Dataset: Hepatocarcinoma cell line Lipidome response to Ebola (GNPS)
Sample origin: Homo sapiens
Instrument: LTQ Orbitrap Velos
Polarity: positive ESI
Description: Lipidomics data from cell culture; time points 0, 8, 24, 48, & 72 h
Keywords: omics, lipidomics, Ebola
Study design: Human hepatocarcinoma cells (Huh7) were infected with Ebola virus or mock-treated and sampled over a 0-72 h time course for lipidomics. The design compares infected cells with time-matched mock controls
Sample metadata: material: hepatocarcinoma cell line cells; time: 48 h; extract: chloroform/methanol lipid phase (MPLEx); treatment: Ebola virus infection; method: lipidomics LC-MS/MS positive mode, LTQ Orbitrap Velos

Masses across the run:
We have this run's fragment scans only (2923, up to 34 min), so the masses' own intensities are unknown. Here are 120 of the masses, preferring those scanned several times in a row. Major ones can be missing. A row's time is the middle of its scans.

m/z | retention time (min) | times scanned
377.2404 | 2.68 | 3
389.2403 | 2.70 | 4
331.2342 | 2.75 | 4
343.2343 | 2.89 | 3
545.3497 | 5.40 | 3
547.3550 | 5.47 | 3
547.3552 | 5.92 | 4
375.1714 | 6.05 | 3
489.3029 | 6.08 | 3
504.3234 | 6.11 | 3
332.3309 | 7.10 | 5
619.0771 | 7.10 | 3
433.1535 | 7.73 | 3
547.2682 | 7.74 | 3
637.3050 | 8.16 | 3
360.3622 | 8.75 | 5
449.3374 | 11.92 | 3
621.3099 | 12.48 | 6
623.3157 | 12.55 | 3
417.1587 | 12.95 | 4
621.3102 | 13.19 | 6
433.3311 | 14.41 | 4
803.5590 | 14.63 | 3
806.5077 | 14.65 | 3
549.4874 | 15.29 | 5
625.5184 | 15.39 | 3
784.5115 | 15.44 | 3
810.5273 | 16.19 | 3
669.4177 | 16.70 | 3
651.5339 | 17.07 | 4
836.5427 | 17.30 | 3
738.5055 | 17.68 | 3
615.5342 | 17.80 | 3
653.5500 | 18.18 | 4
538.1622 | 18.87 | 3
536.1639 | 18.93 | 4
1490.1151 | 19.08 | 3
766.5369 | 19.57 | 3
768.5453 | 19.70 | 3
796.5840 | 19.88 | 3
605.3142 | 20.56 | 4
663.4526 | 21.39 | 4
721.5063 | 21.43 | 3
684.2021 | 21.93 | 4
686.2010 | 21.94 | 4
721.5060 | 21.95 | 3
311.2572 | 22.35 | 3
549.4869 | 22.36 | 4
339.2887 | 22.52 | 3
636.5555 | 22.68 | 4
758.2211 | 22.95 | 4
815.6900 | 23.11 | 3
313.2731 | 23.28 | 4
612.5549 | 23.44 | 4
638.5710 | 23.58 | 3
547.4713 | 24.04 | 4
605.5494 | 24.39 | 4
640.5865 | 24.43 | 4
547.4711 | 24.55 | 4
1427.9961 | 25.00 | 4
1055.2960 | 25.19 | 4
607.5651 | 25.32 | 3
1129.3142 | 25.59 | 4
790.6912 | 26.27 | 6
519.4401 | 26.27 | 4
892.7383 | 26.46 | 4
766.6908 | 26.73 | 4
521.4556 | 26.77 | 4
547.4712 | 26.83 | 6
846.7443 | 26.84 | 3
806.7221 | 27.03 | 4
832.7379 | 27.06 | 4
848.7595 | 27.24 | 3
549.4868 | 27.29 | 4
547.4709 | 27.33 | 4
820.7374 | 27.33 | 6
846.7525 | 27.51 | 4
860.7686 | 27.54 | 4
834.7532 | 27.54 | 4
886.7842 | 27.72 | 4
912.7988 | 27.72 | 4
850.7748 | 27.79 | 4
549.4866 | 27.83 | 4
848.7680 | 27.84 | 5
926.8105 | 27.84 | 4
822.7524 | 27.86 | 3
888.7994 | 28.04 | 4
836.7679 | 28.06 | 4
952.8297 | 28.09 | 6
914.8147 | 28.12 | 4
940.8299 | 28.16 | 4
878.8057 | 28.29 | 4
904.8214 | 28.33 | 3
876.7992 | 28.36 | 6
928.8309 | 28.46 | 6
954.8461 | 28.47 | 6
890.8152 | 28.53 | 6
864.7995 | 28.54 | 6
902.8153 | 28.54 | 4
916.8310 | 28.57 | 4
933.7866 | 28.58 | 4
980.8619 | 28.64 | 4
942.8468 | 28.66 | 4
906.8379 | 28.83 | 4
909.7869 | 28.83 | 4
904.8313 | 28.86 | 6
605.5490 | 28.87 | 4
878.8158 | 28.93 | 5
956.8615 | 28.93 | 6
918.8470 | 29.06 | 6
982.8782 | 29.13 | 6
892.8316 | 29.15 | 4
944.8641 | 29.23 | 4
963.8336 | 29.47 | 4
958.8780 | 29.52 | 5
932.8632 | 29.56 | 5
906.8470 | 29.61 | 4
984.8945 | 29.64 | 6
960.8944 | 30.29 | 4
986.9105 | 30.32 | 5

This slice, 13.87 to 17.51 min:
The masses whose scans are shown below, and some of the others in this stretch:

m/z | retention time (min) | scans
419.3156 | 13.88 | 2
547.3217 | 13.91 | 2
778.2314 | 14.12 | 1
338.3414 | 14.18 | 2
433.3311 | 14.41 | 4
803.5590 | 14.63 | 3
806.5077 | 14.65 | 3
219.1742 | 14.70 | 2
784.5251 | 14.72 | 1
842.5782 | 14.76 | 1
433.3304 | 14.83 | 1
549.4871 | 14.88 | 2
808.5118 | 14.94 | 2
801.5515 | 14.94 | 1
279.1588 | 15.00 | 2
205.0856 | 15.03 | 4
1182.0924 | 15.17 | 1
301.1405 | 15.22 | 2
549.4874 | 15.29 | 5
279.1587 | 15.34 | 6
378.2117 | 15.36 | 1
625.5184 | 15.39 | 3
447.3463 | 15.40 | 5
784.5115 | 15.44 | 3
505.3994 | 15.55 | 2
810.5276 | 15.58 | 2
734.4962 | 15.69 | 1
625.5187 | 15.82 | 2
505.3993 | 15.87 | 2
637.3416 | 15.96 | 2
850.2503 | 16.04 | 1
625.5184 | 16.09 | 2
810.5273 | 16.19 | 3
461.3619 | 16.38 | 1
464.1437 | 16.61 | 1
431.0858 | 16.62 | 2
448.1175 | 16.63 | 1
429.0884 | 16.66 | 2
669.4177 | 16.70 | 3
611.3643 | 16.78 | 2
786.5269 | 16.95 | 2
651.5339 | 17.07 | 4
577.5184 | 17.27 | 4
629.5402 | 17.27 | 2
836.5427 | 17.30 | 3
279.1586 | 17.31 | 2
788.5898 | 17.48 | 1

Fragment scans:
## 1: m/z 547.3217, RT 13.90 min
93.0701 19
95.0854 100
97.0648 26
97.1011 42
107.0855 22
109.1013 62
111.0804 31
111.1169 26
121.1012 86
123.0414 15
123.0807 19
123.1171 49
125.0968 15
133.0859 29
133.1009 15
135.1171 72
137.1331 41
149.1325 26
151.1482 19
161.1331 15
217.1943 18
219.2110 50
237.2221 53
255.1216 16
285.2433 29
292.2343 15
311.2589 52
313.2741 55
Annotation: Tentative formulas, best first: C26H47N2O10+ 0.59. The first would be C26H43NO10 as [M+NH4]+. Assuming C26H47N2O10+: peaks explained: 313.2741 C19H37O3+, 311.2589 C19H35O3+, 285.2433 C17H33O3+, 237.2221 C16H29O+, 219.2110 C16H27+, 161.1331 C12H17+, 151.1482 C11H19+, 149.1325 C11H17+, 137.1331 C10H17+, 135.1171 C10H15+, 133.1009 C10H13+, 133.0859 C6H13O3+, 125.0968 C8H13O+, 123.1171 C9H15+, 123.0807 C8H11O+, 121.1012 C9H13+, 111.1169 C8H15+, 111.0804 C7H11O+, 109.1013 C8H13+, 107.0855 C8H11+, 97.1011 C7H13+, 97.0648 C6H9O+, 95.0854 C7H11+, 93.0701 C7H9+. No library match.

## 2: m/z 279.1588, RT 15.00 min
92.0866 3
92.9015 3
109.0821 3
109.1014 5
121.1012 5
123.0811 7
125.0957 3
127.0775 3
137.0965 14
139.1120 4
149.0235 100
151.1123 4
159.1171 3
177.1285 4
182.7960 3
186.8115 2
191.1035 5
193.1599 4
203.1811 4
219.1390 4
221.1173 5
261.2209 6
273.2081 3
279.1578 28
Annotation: C16H23O4+; most likely C16H22O4 as [M+H]+. No structure assigned. Confidence 0.99. Likely class: Benzene and substituted derivatives.
Peak formulas, by exact mass:
- 109.1014 = C8H13+
- 121.1012 = C9H13+
- 123.0811 = C8H11O+
- 137.0965 = C9H13O+
- 149.0235 = C8H5O3+
- 151.1123 = C10H15O+
- 221.1173 = C13H17O3+ (C3H6O lost)
- 279.1578 = precursor

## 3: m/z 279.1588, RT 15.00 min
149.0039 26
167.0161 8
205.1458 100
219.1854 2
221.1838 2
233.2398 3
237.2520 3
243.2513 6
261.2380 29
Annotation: Ion formula C16H23O4+; adduct and structure open. This scan alone may not settle the call. Much of the strong signal is not assigned to this ion.

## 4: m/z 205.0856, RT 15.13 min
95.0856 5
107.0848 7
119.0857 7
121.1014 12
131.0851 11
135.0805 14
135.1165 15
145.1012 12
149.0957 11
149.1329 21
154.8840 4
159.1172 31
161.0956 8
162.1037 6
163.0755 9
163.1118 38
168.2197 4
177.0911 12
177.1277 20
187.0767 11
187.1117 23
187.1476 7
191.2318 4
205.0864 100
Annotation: Tentative composition C12H13O3+. This scan alone may not settle the call.

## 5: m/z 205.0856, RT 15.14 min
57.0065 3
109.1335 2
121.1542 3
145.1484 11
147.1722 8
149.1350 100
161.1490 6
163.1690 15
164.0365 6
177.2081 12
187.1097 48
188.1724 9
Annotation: Tentative composition C12H13O3+. May be an in-source fragment. Much of the strong signal is not assigned to this ion.

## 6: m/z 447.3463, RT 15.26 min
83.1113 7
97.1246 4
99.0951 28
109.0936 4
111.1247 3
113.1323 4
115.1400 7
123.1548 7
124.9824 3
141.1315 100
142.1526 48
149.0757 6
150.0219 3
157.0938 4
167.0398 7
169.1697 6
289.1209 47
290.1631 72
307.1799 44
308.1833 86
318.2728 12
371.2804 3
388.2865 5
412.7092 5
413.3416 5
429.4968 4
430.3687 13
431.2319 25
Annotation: Tentative composition C28H47O4+. This scan alone may not settle the call. Much of the strong signal is not assigned to this ion.

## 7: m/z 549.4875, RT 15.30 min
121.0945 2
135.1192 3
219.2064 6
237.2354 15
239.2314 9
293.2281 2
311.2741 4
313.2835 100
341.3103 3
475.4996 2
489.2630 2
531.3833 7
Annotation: Ion formula C35H65O4+; adduct and structure open. This scan alone may not settle the call. Much of the strong signal is not assigned to this ion.

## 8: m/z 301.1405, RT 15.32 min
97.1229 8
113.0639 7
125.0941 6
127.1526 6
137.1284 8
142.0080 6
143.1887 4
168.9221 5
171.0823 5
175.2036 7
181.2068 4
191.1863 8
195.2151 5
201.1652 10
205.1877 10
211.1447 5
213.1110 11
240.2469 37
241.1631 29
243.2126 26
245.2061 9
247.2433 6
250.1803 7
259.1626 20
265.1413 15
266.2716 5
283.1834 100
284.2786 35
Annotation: Tentative composition C16H22NaO4+. This scan alone may not settle the call. Much of the strong signal is not assigned to this ion.

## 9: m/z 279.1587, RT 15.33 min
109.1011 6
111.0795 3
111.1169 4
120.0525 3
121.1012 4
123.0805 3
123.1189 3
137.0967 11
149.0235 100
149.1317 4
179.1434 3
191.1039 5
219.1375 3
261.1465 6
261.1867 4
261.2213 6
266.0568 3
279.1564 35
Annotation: C16H23O4+; most likely C16H22O4 as [M+H]+. No structure assigned. Confidence 0.94. Likely class: Benzene and substituted derivatives.
Peak formulas, by exact mass:
- 109.1011 = C8H13+
- 137.0967 = C9H13O+
- 149.0235 = C8H5O3+
- 149.1317 = C11H17+
- 279.1564 = precursor

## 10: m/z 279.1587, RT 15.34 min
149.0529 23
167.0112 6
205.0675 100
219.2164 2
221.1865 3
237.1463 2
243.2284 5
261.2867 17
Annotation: Ion formula C16H23O4+; adduct and structure open. This scan alone may not settle the call. Much of the strong signal is not assigned to this ion.

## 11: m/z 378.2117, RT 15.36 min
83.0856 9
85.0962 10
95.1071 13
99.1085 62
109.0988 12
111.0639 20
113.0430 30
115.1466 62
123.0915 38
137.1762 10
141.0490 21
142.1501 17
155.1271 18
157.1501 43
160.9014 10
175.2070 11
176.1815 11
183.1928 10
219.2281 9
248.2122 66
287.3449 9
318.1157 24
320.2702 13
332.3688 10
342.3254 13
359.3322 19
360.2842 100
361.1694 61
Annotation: Small ions: 123.0915 C7H11N2+, 83.0856 C6H11+. No confident formula. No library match.

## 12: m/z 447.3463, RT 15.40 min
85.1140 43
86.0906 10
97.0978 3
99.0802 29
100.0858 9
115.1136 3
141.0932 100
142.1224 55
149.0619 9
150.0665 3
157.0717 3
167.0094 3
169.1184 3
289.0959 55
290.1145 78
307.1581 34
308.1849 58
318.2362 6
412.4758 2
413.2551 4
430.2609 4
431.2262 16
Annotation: Tentative composition C28H47O4+. Much of the strong signal is not assigned to this ion.

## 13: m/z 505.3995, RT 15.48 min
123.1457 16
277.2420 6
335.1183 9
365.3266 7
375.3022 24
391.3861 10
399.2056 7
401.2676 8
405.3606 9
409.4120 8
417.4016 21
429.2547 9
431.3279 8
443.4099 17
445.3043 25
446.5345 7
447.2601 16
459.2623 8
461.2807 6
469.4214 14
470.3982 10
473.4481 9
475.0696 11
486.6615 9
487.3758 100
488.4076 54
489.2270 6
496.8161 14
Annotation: Tentative composition C30H53N2O4+. This scan alone may not settle the call. Much of the strong signal is not assigned to this ion.

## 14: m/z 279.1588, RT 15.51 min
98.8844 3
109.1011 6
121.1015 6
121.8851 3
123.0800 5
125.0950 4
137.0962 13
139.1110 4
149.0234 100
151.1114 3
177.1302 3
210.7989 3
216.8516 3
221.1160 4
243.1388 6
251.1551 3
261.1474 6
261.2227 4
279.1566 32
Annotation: C16H23O4+; most likely C16H22O4 as [M+H]+. No structure assigned. Confidence 0.89. Likely class: Benzene and substituted derivatives.
Peak formulas, by exact mass:
- 109.1011 = C8H13+
- 121.1015 = C9H13+
- 123.0800 = C8H11O+
- 137.0962 = C9H13O+
- 149.0234 = C8H5O3+
- 243.1388 = C16H19O2+ (2 H2O lost)
- 279.1566 = precursor
Possible structures for C16H22O4 [M+H]+ (probability):
- 0.11 Dibutyl phthalate, CCCCOC(=O)c1ccccc1C(=O)OCCCC
- 0.05 Diisobutyl phthalate, CC(C)COC(=O)c1ccccc1C(=O)OCC(C)C
- 0.05 Octyl hydrogen phthalate, CCCCCCCCOC(=O)c1ccccc1C(=O)O
- 0.79 something else

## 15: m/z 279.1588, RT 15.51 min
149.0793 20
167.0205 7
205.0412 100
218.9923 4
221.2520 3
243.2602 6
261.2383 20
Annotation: Ion formula C16H23O4+; adduct and structure open. This scan alone may not settle the call. Much of the strong signal is not assigned to this ion.

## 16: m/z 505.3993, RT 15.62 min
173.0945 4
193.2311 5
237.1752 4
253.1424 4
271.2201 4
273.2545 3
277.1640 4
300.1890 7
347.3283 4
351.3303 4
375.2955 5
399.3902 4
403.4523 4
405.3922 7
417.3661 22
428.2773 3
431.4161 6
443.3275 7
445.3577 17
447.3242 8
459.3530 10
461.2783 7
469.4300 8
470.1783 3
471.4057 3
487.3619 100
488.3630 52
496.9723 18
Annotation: Tentative composition C30H53N2O4+. This scan alone may not settle the call.

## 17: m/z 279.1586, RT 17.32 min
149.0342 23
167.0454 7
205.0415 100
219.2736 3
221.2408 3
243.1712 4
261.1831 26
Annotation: Tentative composition C16H23O4+. Much of the strong signal is not assigned to this ion.

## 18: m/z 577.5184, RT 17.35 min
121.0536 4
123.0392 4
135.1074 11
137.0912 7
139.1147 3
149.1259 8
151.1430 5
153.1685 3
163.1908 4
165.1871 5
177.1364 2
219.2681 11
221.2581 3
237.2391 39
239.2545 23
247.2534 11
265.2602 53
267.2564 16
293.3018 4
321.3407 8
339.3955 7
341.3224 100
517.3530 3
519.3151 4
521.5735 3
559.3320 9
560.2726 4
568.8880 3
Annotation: Ion formula C37H69O4+; adduct and structure open. This scan alone may not settle the call.

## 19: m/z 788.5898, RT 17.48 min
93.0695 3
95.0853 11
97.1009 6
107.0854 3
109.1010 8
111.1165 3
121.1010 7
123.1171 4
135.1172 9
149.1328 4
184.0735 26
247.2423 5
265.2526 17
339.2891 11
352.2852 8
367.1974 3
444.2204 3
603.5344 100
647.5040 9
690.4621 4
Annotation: Small ions: 135.1172 C10H15+, 121.1010 C9H13+, 109.1010 C8H13+, 97.1009 C7H13+, 95.0853 C7H11+. No confident formula. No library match.

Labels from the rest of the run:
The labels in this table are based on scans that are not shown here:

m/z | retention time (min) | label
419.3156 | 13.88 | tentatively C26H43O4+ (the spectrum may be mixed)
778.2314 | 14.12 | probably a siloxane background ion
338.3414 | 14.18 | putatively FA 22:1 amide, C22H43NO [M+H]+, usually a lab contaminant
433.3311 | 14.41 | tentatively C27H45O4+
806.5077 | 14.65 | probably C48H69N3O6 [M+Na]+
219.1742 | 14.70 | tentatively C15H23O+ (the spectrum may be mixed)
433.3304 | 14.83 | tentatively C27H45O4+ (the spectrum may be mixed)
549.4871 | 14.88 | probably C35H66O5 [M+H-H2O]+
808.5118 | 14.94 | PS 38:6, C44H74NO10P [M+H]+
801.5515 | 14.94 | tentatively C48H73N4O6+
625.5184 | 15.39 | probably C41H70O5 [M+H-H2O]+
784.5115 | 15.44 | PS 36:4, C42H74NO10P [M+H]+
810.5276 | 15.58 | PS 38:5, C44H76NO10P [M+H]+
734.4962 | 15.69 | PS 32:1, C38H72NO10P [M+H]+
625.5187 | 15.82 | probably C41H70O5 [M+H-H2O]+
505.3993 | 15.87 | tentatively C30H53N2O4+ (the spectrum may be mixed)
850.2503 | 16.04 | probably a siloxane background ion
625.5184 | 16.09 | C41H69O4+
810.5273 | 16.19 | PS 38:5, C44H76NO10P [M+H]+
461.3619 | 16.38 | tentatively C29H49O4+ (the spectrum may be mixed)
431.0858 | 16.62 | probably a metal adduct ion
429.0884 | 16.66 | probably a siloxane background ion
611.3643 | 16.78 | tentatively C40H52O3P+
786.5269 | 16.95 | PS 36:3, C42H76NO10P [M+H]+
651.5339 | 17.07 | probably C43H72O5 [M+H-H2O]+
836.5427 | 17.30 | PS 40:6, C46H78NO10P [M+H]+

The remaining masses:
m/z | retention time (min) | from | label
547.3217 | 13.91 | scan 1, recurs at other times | no label (perhaps background, or a peak's tail)
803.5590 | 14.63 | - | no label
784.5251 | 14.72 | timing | probably [M+H]+ of the molecule that gives 806.5077 (C48H69N3O6)
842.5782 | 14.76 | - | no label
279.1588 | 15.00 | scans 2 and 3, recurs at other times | probably C16H22O4 [M+H]+ (perhaps background, or a peak's tail)
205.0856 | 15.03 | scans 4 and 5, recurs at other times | tentatively C12H13O3+ (perhaps background, or a peak's tail)
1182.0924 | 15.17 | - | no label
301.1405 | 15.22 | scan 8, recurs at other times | tentatively C16H22NaO4+ (the spectrum may be mixed) (perhaps background, or a peak's tail)
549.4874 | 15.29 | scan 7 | probably C35H65O4+ (the spectrum may be mixed)
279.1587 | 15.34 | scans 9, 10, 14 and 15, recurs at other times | probably C16H22O4 [M+H]+ (perhaps background, or a peak's tail)
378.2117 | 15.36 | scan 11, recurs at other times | no label (perhaps background, or a peak's tail)
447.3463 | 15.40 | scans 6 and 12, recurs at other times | tentatively C28H47O4+ (the spectrum may be mixed) (perhaps background, or a peak's tail)
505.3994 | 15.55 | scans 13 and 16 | tentatively C30H53N2O4+ (the spectrum may be mixed)
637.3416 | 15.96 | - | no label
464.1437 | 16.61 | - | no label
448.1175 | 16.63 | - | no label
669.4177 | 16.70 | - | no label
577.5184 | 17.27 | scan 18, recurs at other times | probably C37H69O4+ (perhaps background, or a peak's tail)
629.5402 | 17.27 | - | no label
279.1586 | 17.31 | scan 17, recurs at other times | tentatively C16H23O4+ (the spectrum may be mixed) (perhaps background, or a peak's tail)
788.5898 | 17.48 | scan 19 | no label

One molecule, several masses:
- At 14.65 min, 2 masses probably come from one molecule, C48H69N3O6: 806.5077 [M+Na]+ and 784.5251 [M+H]+.